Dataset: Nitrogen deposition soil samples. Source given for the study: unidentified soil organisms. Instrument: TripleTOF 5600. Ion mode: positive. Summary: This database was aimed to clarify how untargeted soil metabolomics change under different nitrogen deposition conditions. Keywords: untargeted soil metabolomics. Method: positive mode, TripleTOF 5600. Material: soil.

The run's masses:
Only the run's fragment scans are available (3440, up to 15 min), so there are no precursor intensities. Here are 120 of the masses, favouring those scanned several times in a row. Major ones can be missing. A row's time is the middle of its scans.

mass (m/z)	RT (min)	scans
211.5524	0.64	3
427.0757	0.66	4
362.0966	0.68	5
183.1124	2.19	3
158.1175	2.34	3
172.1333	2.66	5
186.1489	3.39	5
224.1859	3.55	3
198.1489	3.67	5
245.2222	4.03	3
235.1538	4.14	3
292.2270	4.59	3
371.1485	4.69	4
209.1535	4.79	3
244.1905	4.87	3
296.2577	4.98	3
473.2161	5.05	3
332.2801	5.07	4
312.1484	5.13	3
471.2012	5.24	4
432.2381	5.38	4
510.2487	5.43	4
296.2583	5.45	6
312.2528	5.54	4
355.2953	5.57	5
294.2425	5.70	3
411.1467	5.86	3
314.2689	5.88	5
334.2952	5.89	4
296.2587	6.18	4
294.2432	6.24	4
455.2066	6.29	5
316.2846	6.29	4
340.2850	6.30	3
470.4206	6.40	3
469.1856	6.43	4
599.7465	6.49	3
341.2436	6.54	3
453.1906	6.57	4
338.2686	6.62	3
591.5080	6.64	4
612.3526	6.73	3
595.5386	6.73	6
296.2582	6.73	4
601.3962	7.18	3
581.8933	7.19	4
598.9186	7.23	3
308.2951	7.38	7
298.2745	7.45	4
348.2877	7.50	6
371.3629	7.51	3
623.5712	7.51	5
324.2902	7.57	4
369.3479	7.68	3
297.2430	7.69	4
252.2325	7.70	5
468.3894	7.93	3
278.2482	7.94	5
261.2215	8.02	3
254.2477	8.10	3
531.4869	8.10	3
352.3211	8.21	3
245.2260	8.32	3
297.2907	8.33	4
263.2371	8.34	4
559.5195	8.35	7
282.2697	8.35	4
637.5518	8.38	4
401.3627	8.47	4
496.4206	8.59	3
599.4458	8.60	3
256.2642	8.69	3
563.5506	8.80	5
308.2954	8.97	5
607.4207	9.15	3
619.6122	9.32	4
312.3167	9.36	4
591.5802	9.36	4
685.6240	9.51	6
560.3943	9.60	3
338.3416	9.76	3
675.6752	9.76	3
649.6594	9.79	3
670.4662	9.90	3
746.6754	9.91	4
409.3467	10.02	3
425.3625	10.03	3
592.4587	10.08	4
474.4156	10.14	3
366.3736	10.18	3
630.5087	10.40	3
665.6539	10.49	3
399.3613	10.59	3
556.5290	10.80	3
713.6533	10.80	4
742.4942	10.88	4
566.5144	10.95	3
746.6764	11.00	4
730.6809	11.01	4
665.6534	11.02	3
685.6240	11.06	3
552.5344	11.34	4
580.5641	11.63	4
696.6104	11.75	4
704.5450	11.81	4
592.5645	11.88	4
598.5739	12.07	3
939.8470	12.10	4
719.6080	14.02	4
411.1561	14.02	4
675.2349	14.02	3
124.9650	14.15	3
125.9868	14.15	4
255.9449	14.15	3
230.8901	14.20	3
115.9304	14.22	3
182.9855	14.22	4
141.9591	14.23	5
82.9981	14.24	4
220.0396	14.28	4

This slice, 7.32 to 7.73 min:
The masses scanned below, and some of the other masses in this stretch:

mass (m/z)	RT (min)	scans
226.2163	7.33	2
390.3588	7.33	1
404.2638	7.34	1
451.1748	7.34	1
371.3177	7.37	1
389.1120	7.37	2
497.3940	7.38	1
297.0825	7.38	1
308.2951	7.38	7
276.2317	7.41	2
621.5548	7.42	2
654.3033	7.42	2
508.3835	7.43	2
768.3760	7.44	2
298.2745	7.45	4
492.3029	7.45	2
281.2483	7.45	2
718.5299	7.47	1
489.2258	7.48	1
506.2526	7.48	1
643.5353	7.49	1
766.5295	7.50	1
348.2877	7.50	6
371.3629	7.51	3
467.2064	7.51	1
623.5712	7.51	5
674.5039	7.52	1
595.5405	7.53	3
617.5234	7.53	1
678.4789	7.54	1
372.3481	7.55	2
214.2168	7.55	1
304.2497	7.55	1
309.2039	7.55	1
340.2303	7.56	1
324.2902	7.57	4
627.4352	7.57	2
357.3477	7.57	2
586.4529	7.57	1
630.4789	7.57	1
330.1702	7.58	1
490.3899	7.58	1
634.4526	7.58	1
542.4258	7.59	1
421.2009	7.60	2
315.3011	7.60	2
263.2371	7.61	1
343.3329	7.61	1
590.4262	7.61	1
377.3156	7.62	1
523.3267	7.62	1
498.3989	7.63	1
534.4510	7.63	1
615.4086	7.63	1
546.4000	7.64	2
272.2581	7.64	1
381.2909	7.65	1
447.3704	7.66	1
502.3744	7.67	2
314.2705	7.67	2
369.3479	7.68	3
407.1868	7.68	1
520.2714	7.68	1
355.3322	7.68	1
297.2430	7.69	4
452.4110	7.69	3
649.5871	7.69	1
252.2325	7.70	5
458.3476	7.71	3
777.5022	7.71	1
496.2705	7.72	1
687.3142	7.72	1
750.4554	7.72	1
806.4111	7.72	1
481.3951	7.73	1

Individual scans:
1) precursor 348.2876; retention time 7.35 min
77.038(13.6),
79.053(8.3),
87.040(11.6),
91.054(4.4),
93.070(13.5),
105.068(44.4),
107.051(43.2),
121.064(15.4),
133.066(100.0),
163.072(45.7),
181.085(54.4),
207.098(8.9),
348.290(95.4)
Composition C20H39NNaO2+; not identified further. This ion alone may not settle the call. Confidence 0.96.
Peaks: 348.290: precursor; 163.072: C8H12NaO2+; 107.051: C7H7O+; 93.070: C7H9+; 91.054: C7H7+; 77.038: C6H5+

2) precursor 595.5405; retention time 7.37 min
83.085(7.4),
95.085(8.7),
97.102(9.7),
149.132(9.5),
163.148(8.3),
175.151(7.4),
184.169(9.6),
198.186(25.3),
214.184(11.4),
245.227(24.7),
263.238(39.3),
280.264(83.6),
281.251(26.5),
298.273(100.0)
Composition C36H71N2O4+; not identified further. Confidence 0.99.
Peaks: 298.273: C18H36NO2+; 280.264: C18H34NO+; 263.238: C18H31O+; 245.227: C18H29+; 198.186: C12H24NO+; 184.169: C11H22NO+; 163.148: C12H19+; 149.132: C11H17+; 97.102: C7H13+; 95.085: C7H11+; 83.085: C6H11+

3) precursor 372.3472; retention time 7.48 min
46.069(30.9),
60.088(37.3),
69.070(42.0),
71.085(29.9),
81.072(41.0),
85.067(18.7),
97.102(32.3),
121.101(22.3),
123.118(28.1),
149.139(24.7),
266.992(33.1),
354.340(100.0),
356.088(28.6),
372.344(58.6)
Composition C22H46NO3+; not identified further. Confidence 0.95.
Peaks: 372.344: precursor; 354.340: C22H44NO2+ loss of H2O; 123.118: C9H15+; 121.101: C9H13+; 97.102: C7H13+; 71.085: C5H11+; 69.070: C5H9+

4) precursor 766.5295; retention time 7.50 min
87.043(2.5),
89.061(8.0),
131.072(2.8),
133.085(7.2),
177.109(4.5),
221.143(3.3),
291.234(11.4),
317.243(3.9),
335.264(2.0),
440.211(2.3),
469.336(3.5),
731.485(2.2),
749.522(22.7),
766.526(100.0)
Best ion formula, uncertain: C39H76NO13+. Confidence 0.53.
Peaks: 766.526: precursor; 469.336: C23H49O9+; 440.211: C18H34NO11+; 291.234: C19H31O2+; 133.085: C6H13O3+; 89.061: C4H9O2+; 87.043: C4H7O2+
Possible structures for C39H72O13 [M+NH4]+ (probability): CCCCCCCCCc1ccc(OCCOCCOCCOCCOCCOCCOCCOCCOCCOCCOCCOCCO)cc1 0.45; something else 0.55

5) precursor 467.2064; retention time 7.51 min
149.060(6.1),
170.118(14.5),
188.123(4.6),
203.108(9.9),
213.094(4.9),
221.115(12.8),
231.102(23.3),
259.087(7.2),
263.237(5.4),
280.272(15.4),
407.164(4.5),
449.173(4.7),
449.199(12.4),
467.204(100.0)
No confident formula. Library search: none.

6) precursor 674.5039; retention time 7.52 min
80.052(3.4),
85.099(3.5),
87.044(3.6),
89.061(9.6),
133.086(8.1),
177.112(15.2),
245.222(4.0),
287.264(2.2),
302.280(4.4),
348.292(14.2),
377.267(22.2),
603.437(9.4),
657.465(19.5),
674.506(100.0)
Best ion formula, uncertain: C33H72NO12+. This scan alone may not settle the call.

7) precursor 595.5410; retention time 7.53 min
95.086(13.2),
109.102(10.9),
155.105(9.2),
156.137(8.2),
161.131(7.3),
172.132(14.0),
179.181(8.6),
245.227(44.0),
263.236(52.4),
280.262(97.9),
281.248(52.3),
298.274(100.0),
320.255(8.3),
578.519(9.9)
Composition C36H71N2O4+; not identified further. Confidence 0.99.
Peaks: 578.519: C36H68NO4+ loss of NH3; 298.274: C18H36NO2+; 281.248: C18H33O2+; 280.262: C18H34NO+; 263.236: C18H31O+; 245.227: C18H29+; 172.132: C9H18NO2+; 161.131: C12H17+; 156.137: C9H18NO+; 155.105: C9H15O2+; 109.102: C8H13+; 95.086: C7H11+

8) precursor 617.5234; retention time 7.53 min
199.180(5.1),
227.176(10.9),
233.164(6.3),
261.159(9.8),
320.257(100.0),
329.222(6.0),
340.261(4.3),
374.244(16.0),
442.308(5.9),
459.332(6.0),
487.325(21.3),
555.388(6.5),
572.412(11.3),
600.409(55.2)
Best ion formula, uncertain: C36H70N2NaO4+. Confidence 0.73.
Peaks: 199.180: C11H23N2O+

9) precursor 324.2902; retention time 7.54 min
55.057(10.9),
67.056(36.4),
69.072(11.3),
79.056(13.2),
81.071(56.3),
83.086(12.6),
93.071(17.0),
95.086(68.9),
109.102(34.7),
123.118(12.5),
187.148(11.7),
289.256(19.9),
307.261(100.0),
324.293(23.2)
Composition C20H38NO2+; not identified further. Confidence 1.00.
Peaks: 324.293: precursor; 307.261: C20H35O2+ loss of NH3; 123.118: C9H15+; 109.102: C8H13+; 95.086: C7H11+; 93.071: C7H9+; 83.086: C6H11+; 81.071: C6H9+; 79.056: C6H7+

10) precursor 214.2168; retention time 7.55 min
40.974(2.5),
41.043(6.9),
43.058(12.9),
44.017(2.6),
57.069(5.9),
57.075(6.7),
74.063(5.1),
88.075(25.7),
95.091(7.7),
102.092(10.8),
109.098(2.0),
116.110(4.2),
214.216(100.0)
[M+H]+ of C13H27NO; a weak lead is Tridecanamide, CCCCCCCCCCCCC(N)=O or something close to it.

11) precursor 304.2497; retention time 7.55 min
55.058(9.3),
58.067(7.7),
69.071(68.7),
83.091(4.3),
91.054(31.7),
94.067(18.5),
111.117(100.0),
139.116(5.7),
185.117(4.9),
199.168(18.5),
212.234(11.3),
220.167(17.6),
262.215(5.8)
Likely 2,2,4-Trimethyl-1,3-pentadienol diisobutyrate, CC(C)C(=O)OCC(C)(C)C(OC(=O)C(C)C)C(C)C (C16H30O4, [M+NH4]+). Confidence 0.86.
Peaks: 199.168: C12H23O2+; 111.117: C8H15+; 91.054: C7H7+; 69.071: C5H9+
Possible structures for C16H30O4 [M+NH4]+ (probability): 2,2,4-Trimethyl-1,3-pentadienol diisobutyrate, CC(C)C(=O)OCC(C)(C)C(OC(=O)C(C)C)C(C)C 0.86; something else 0.14

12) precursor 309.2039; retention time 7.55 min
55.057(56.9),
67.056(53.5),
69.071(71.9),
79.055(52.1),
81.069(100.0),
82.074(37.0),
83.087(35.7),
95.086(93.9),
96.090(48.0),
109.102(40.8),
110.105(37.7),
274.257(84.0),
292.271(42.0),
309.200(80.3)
Comes out with scan 11, and the two masses fit one molecule, C16H30O4, as [M+NH4]+ there and [M+Na]+ here. That would make the ion C16H30NaO4+.

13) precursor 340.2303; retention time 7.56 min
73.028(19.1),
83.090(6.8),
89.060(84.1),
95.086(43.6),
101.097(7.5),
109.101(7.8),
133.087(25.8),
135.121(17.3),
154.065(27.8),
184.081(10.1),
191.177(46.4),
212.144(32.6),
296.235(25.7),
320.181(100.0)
Small ions: 109.101 C8H13+, 95.086 C7H11+, 89.060 C4H9O2+, 73.028 C3H5O2+. Commonly read as 89.060 (polyethylene glycol unit), though other structures fit. No confident formula. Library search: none.

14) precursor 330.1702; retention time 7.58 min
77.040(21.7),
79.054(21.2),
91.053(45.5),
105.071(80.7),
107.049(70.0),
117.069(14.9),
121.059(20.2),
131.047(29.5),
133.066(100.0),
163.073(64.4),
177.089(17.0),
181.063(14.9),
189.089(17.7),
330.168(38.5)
[M+NH4]+ of C19H20O4; a weak lead is c1cc(OCC2CO2)ccc1Cc1ccc(OCC2CO2)cc1 or something close to it. Confidence 0.55. Class: Benzene and substituted derivatives.
Peaks: 330.168: precursor; 181.063: C13H9O+; 133.066: C9H9O+; 117.069: C9H9+; 107.049: C7H7O+; 105.071: C8H9+; 91.053: C7H7+; 79.054: C6H7+; 77.040: C6H5+
Possible structures for C19H20O4 [M+NH4]+ (probability): c1cc(OCC2CO2)ccc1Cc1ccc(OCC2CO2)cc1 0.29; c1ccc(OCC2CO2)c(Cc2ccccc2OCC2CO2)c1 0.12; c1ccc(OCC2CO2)c(Cc2ccc(OCC3CO3)cc2)c1 0.07; something else 0.52

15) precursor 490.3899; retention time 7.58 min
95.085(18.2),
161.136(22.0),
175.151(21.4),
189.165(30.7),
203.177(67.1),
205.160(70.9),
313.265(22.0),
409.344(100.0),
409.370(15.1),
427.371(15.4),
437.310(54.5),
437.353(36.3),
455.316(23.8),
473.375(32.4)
Composition C30H52NO4+; not identified further.

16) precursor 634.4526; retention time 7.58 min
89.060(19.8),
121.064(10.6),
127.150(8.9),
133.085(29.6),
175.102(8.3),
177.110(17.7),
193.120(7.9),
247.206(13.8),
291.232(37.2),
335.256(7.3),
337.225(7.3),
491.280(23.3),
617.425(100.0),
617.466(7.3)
[M+NH4]+ of C33H60O10; best candidate, uncertain: Nonoxynol-9, CCCCCCCCCc1ccc(OCCOCCOCCOCCOCCOCCOCCOCCOCCO)cc1. Confidence 0.64. Class: Phenol ethers.
Peaks: 617.425: C33H61O10+ loss of NH3; 335.256: C21H35O3+; 291.232: C19H31O2+; 247.206: C17H27O+; 133.085: C6H13O3+; 121.064: C8H9O+; 89.060: C4H9O2+
Possible structures for C33H60O10 [M+NH4]+ (probability): Nonoxynol-9, CCCCCCCCCc1ccc(OCCOCCOCCOCCOCCOCCOCCOCCOCCO)cc1 0.64; CCCCCCC(C)(C)c1ccc(OCCOCCOCCOCCOCCOCCOCCOCCOCCO)cc1 0.07; CCC(C)CCC(CC)c1ccc(OCCOCCOCCOCCOCCOCCOCCOCCOCCO)cc1 0.06; CCC(C)CC(C)(CC)c1ccc(OCCOCCOCCOCCOCCOCCOCCOCCOCCO)cc1 0.04; something else 0.19

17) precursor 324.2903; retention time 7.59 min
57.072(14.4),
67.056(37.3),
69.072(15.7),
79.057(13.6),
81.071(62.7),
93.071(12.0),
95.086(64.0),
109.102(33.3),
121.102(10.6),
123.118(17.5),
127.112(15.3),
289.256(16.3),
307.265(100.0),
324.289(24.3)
Composition C20H38NO2+; not identified further. Confidence 1.00.
Peaks: 324.289: precursor; 307.265: C20H35O2+ loss of NH3; 127.112: C8H15O+; 123.118: C9H15+; 121.102: C9H13+; 109.102: C8H13+; 95.086: C7H11+; 93.071: C7H9+; 81.071: C6H9+

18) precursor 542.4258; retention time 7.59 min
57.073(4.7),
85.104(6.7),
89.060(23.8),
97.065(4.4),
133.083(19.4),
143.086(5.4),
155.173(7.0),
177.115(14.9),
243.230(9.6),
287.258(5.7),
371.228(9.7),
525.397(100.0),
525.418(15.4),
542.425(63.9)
Ion C27H60NO9+, likely [M+NH4]+ of C27H56O9; structure open. Confidence 0.92. Class: Organooxygen compounds. This scan alone may not settle the call.
Peaks: 542.425: precursor; 525.397: C27H57O9+ loss of NH3; 371.228: C16H35O9+; 287.258: C17H35O3+; 243.230: C15H31O2+; 143.086: C11H11+; 97.065: C6H9O+; 89.060: C4H9O2+
Possible structures for C27H56O9 [M+NH4]+ (probability): CCCCCCCCCCCOCCOCCOCCOCCOCCOCCOCCOCCO 0.45; something else 0.55

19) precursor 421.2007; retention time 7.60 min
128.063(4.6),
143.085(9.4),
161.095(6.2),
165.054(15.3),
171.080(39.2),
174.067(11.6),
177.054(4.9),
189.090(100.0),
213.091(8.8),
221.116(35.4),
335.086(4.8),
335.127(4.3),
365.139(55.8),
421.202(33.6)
Ion C26H29O5+, likely [M+H]+ of C26H28O5; structure open. Confidence 0.81. Class: Isoflavonoids.
Peaks: 421.202: precursor; 365.139: C22H21O5+ loss of C4H8; 335.127: C21H19O4+ loss of C5H10O; 221.116: C13H17O3+; 213.091: C14H13O2+; 189.090: C12H13O2+; 177.054: C10H9O3+; 171.080: C12H11O+; 165.054: C9H9O3+; 161.095: C11H13O+; 143.085: C11H11+
Possible structures for C26H28O5 [M+H]+ (probability): Kanzonol F, COc1c(CC=C(C)C)c(O)cc2c1C1Oc3cc4c(cc3C1CO2)C=CC(C)(C)O4 0.07; COc1c(CC=C(C)C)c(O)cc2c1C1Oc3c(ccc4c3C=CC(C)(C)O4)C1CO2 0.05; COc1c2c(cc3c1C1Oc4cc5c(cc4C1CO3)C=CC(C)(C)O5)OC(C)(C)CC2 (in silico) 0.04; something else 0.84

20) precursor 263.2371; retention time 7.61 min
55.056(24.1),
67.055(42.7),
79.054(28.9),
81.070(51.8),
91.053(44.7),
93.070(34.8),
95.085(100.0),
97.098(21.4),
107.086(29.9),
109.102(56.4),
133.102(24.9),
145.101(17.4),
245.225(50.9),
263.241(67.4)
Candidate ion formulas, none certain: C18H31O+, score 0.96. Assuming C18H31O+: fragments: 245.225 C18H29+, 133.102 C10H13+, 109.102 C8H13+, 107.086 C8H11+, 95.085 C7H11+, 93.070 C7H9+, 91.053 C7H7+, 81.070 C6H9+, 79.054 C6H7+, 67.055 C5H7+. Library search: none.

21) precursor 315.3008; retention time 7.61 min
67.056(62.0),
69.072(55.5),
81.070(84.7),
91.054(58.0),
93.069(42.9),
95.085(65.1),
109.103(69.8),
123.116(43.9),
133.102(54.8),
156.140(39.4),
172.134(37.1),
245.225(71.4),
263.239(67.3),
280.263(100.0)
Best ion formula, uncertain: C18H39N2O2+. This ion alone may not settle the call. Confidence 0.90.
Peaks: 280.263: C18H34NO+ loss of H2O + NH3; 172.134: C9H18NO2+; 156.140: C9H18NO+; 133.102: C10H13+; 123.116: C9H15+; 109.103: C8H13+; 95.085: C7H11+; 93.069: C7H9+; 91.054: C7H7+; 81.070: C6H9+

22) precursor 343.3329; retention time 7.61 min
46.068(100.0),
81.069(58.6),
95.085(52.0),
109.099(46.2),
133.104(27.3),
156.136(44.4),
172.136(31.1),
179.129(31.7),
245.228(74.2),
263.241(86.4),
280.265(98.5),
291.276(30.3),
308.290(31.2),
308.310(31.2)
No confident formula. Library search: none.

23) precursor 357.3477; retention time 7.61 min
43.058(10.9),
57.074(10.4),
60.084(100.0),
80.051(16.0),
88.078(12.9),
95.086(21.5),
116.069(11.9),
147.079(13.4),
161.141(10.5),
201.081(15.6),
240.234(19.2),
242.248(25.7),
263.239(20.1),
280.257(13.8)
Best ion formula, uncertain: C21H45N2O2+. This scan alone may not settle the call. Some main peaks are unassigned, so the spectrum may be mixed.

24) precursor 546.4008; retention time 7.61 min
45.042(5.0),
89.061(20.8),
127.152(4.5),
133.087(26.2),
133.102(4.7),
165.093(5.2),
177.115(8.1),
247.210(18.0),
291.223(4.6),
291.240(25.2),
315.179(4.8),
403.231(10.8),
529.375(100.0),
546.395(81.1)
Composition C29H56NO8+; not identified further. Confidence 0.99.
Peaks: 546.395: precursor; 529.375: C29H53O8+ loss of NH3; 403.231: C20H35O8+; 315.179: C16H27O6+; 133.102: C10H13+

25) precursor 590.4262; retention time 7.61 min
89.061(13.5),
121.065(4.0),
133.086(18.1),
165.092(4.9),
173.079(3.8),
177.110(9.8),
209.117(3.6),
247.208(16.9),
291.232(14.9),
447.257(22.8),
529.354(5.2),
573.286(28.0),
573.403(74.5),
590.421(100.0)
[M+NH4]+ of C31H56O9; a weak lead is CCCCCCCCCc1ccc(OCCOCCOCCOCCOCCOCCOCCOCCO)cc1 or something close to it. Confidence 0.52.
Peaks: 590.421: precursor; 573.403: C31H57O9+ loss of NH3; 447.257: C22H39O9+; 291.232: C19H31O2+; 247.208: C17H27O+; 209.117: C12H17O3+; 165.092: C10H13O2+; 121.065: C8H9O+
Possible structures for C31H56O9 [M+NH4]+ (probability): CCCCCCCCCc1ccc(OCCOCCOCCOCCOCCOCCOCCOCCO)cc1 0.43; CCCCCCC(C)(C)c1ccc(OCCOCCOCCOCCOCCOCCOCCOCCO)cc1 0.11; CCCCC(CCCC)c1ccc(OCCOCCOCCOCCOCCOCCOCCOCCO)cc1 0.04; CCC(C)CCC(CC)c1ccc(OCCOCCOCCOCCOCCOCCOCCOCCO)cc1 0.04; something else 0.38

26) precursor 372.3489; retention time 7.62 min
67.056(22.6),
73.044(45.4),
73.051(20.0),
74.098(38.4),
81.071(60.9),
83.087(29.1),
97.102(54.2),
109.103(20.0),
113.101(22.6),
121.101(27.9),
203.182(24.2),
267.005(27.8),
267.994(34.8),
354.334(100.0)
Best ion formula, uncertain: C22H46NO3+. Some main peaks are unassigned, so the spectrum may be mixed.

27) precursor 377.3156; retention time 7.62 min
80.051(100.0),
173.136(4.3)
Small ions: 80.051 C5H6N+. Candidate ion formulas, none certain: C23H41N2O2+, score 0.54. If right, neutral C23H40N2O2, [M+H]+. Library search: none.

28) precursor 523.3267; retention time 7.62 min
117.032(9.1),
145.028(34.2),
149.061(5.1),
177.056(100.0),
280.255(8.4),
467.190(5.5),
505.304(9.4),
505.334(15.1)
Composition C29H47O8+; not identified further. This scan alone may not settle the call. Confidence 0.95.
Peaks: 177.056: C10H9O3+; 149.061: C9H9O2+; 145.028: C9H5O2+; 117.032: C8H5O+
Possible structures for C29H46O8 [M+H]+ (probability): COc1cc(C=CC(=O)OCCCCCCCCCCCCCCCC(=O)OC(CO)CO)ccc1O 0.13; COc1cc(C=CC(=O)OCCCCCCCCCCCCCCCC(=O)OCC(O)CO)ccc1O (in silico) 0.06; something else 0.81

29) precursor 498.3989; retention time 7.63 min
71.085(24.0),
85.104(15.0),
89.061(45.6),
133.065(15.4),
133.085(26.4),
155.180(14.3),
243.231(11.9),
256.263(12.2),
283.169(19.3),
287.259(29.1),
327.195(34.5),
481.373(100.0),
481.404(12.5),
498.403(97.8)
[M+NH4]+ of C25H52O8; a weak lead is CCCCCCCCCCCOCCOCCOCCOCCOCCOCCOCCO or something close to it. Confidence 0.50. Class: Organooxygen compounds.
Peaks: 498.403: precursor; 481.373: C25H53O8+ loss of NH3; 256.263: C16H34NO+; 243.231: C15H31O2+; 155.180: C11H23+; 133.085: C6H13O3+; 133.065: C9H9O+; 89.061: C4H9O2+; 71.085: C5H11+

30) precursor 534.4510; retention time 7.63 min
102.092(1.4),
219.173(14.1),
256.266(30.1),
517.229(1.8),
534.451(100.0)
Best ion formula, uncertain: C33H60NO4+. Confidence 0.52.
Peaks: 534.451: precursor; 256.266: C16H34NO+; 219.173: C15H23O+; 102.092: C5H12NO+
Possible structures for C33H59NO4 [M+H]+ (probability): CCCCCCCCCCCCN(CCO)CCOC(=O)CCc1cc(C(C)(C)C)c(O)c(C(C)(C)C)c1 (in silico) 0.13; something else 0.87

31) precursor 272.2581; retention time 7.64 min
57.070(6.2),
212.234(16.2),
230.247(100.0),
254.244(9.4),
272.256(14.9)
Ion C16H34NO2+, likely [M+H]+ of C16H33NO2; structure open. This scan alone may not settle the call. Confidence 0.86.
Peaks: 272.256: precursor; 230.247: C14H32NO+ loss of C2H2O; 57.070: C4H9+
Possible structures for C16H33NO2 [M+H]+ (probability): N-dodecyl-N-(2-hydroxyethyl)acetamide, CCCCCCCCCCCCN(CCO)C(C)=O 0.21; CCCCCCCCCCCCNCCOC(C)=O (in silico) 0.04; something else 0.75

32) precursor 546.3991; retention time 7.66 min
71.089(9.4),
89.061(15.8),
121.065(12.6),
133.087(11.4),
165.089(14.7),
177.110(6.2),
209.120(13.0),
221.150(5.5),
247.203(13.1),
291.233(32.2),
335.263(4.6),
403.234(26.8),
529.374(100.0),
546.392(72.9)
Mass differences fit NH3 to 529.374. Small ions: 89.061 C4H9O2+. Commonly read as 89.061 (polyethylene glycol unit), though other structures fit. No confident formula. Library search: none. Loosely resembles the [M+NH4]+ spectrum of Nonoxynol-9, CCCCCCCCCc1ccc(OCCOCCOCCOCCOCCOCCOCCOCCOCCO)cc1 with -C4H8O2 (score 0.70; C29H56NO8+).

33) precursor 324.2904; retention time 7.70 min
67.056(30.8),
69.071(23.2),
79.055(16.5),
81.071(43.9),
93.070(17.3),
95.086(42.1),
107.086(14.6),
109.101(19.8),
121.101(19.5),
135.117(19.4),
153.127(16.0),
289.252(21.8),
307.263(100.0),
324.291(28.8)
Composition C20H38NO2+; not identified further. Confidence 1.00.
Peaks: 324.291: precursor; 307.263: C20H35O2+ loss of NH3; 289.252: C20H33O+ loss of H2O + NH3; 153.127: C10H17O+; 135.117: C10H15+; 121.101: C9H13+; 109.101: C8H13+; 107.086: C8H11+; 95.086: C7H11+; 93.070: C7H9+; 81.071: C6H9+; 79.055: C6H7+; 69.071: C5H9+

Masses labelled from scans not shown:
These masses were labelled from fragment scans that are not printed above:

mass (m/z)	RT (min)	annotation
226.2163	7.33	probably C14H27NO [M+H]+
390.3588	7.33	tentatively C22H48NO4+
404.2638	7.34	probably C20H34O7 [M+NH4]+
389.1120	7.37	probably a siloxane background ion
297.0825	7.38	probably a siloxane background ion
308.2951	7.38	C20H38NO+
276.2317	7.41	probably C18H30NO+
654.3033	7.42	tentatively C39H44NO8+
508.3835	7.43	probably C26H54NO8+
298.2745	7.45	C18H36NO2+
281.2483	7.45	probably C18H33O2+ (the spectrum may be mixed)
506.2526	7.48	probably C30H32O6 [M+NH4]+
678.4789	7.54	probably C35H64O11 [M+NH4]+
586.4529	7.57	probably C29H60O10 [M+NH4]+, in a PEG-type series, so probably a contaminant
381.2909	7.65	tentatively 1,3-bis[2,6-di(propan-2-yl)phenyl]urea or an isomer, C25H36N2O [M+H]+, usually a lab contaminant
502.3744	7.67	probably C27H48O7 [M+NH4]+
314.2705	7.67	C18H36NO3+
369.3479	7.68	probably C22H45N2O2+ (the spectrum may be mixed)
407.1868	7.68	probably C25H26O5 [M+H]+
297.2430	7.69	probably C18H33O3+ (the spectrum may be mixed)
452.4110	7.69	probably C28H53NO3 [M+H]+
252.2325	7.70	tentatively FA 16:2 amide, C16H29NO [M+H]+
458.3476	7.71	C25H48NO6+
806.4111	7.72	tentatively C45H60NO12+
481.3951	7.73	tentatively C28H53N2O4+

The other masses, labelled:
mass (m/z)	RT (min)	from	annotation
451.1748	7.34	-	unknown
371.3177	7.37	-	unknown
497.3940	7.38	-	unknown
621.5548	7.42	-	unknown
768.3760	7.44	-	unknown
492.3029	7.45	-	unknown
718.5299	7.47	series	probably a PEG-type polymer or detergent, one of a series 44.026 Da apart in neutral mass
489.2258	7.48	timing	probably [M+H]+ of the molecule that gives 506.2526 (C30H32O6)
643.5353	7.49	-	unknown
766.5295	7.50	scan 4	tentatively C39H76NO13+
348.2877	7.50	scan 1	probably C20H39NNaO2+
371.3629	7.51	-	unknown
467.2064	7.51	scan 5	unknown
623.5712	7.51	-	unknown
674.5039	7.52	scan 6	tentatively C33H72NO12+, in a PEG-type series, so probably a contaminant
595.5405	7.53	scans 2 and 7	C36H71N2O4+
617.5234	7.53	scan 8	tentatively C36H70N2NaO4+
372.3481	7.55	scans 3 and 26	C22H46NO3+
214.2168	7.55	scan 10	tentatively Tridecanamide or an isomer, C13H27NO [M+H]+
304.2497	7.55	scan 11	likely 2,2,4-Trimethyl-1,3-pentadienol diisobutyrate, C16H30O4 [M+NH4]+, usually a lab contaminant
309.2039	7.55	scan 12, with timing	probably [M+Na]+ of the molecule that gives 304.2497 (C16H30O4), usually a lab contaminant
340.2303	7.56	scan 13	unknown
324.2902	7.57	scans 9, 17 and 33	C20H38NO2+
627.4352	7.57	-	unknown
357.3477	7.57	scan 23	tentatively C21H45N2O2+ (the spectrum may be mixed)
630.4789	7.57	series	probably a PEG-type polymer or detergent, one of a series 44.026 Da apart in neutral mass
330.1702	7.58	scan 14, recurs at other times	tentatively c1cc(OCC2CO2)ccc1Cc1ccc(OCC2CO2)cc1 or an isomer, C19H20O4 [M+NH4]+, usually a lab contaminant (perhaps background, or a peak's tail)
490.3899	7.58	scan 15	probably C30H52NO4+
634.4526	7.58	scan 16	tentatively Nonoxynol-9, C33H60O10 [M+NH4]+, usually a lab contaminant
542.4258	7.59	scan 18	probably C27H56O9 [M+NH4]+, in a PEG-type series, so probably a contaminant
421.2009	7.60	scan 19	probably C26H28O5 [M+H]+
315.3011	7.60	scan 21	tentatively C18H39N2O2+
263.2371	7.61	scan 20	unknown
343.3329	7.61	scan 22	unknown
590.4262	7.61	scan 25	tentatively CCCCCCCCCc1ccc(OCCOCCOCCOCCOCCOCCOCCOCCO)cc1 or an isomer, C31H56O9 [M+NH4]+, usually a lab contaminant
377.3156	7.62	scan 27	unknown
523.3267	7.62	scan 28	probably C29H47O8+
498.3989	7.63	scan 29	tentatively CCCCCCCCCCCOCCOCCOCCOCCOCCOCCOCCO or an isomer, C25H52O8 [M+NH4]+, usually a lab contaminant
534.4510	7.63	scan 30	tentatively C33H60NO4+
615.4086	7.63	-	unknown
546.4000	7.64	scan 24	C29H56NO8+
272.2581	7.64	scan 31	probably C16H33NO2 [M+H]+
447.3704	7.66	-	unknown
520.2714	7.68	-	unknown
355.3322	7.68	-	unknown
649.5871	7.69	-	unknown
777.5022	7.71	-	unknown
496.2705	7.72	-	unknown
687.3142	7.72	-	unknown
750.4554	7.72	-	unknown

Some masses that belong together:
- At 7.48 min, 2 masses probably come from one molecule, C30H32O6: 506.2526 [M+NH4]+ and 489.2258 [M+H]+.
- At 7.55 min, 2 masses probably come from one molecule, likely 2,2,4-Trimethyl-1,3-pentadienol diisobutyrate (C16H30O4), usually a lab contaminant: 304.2497 [M+NH4]+ and 309.2039 [M+Na]+.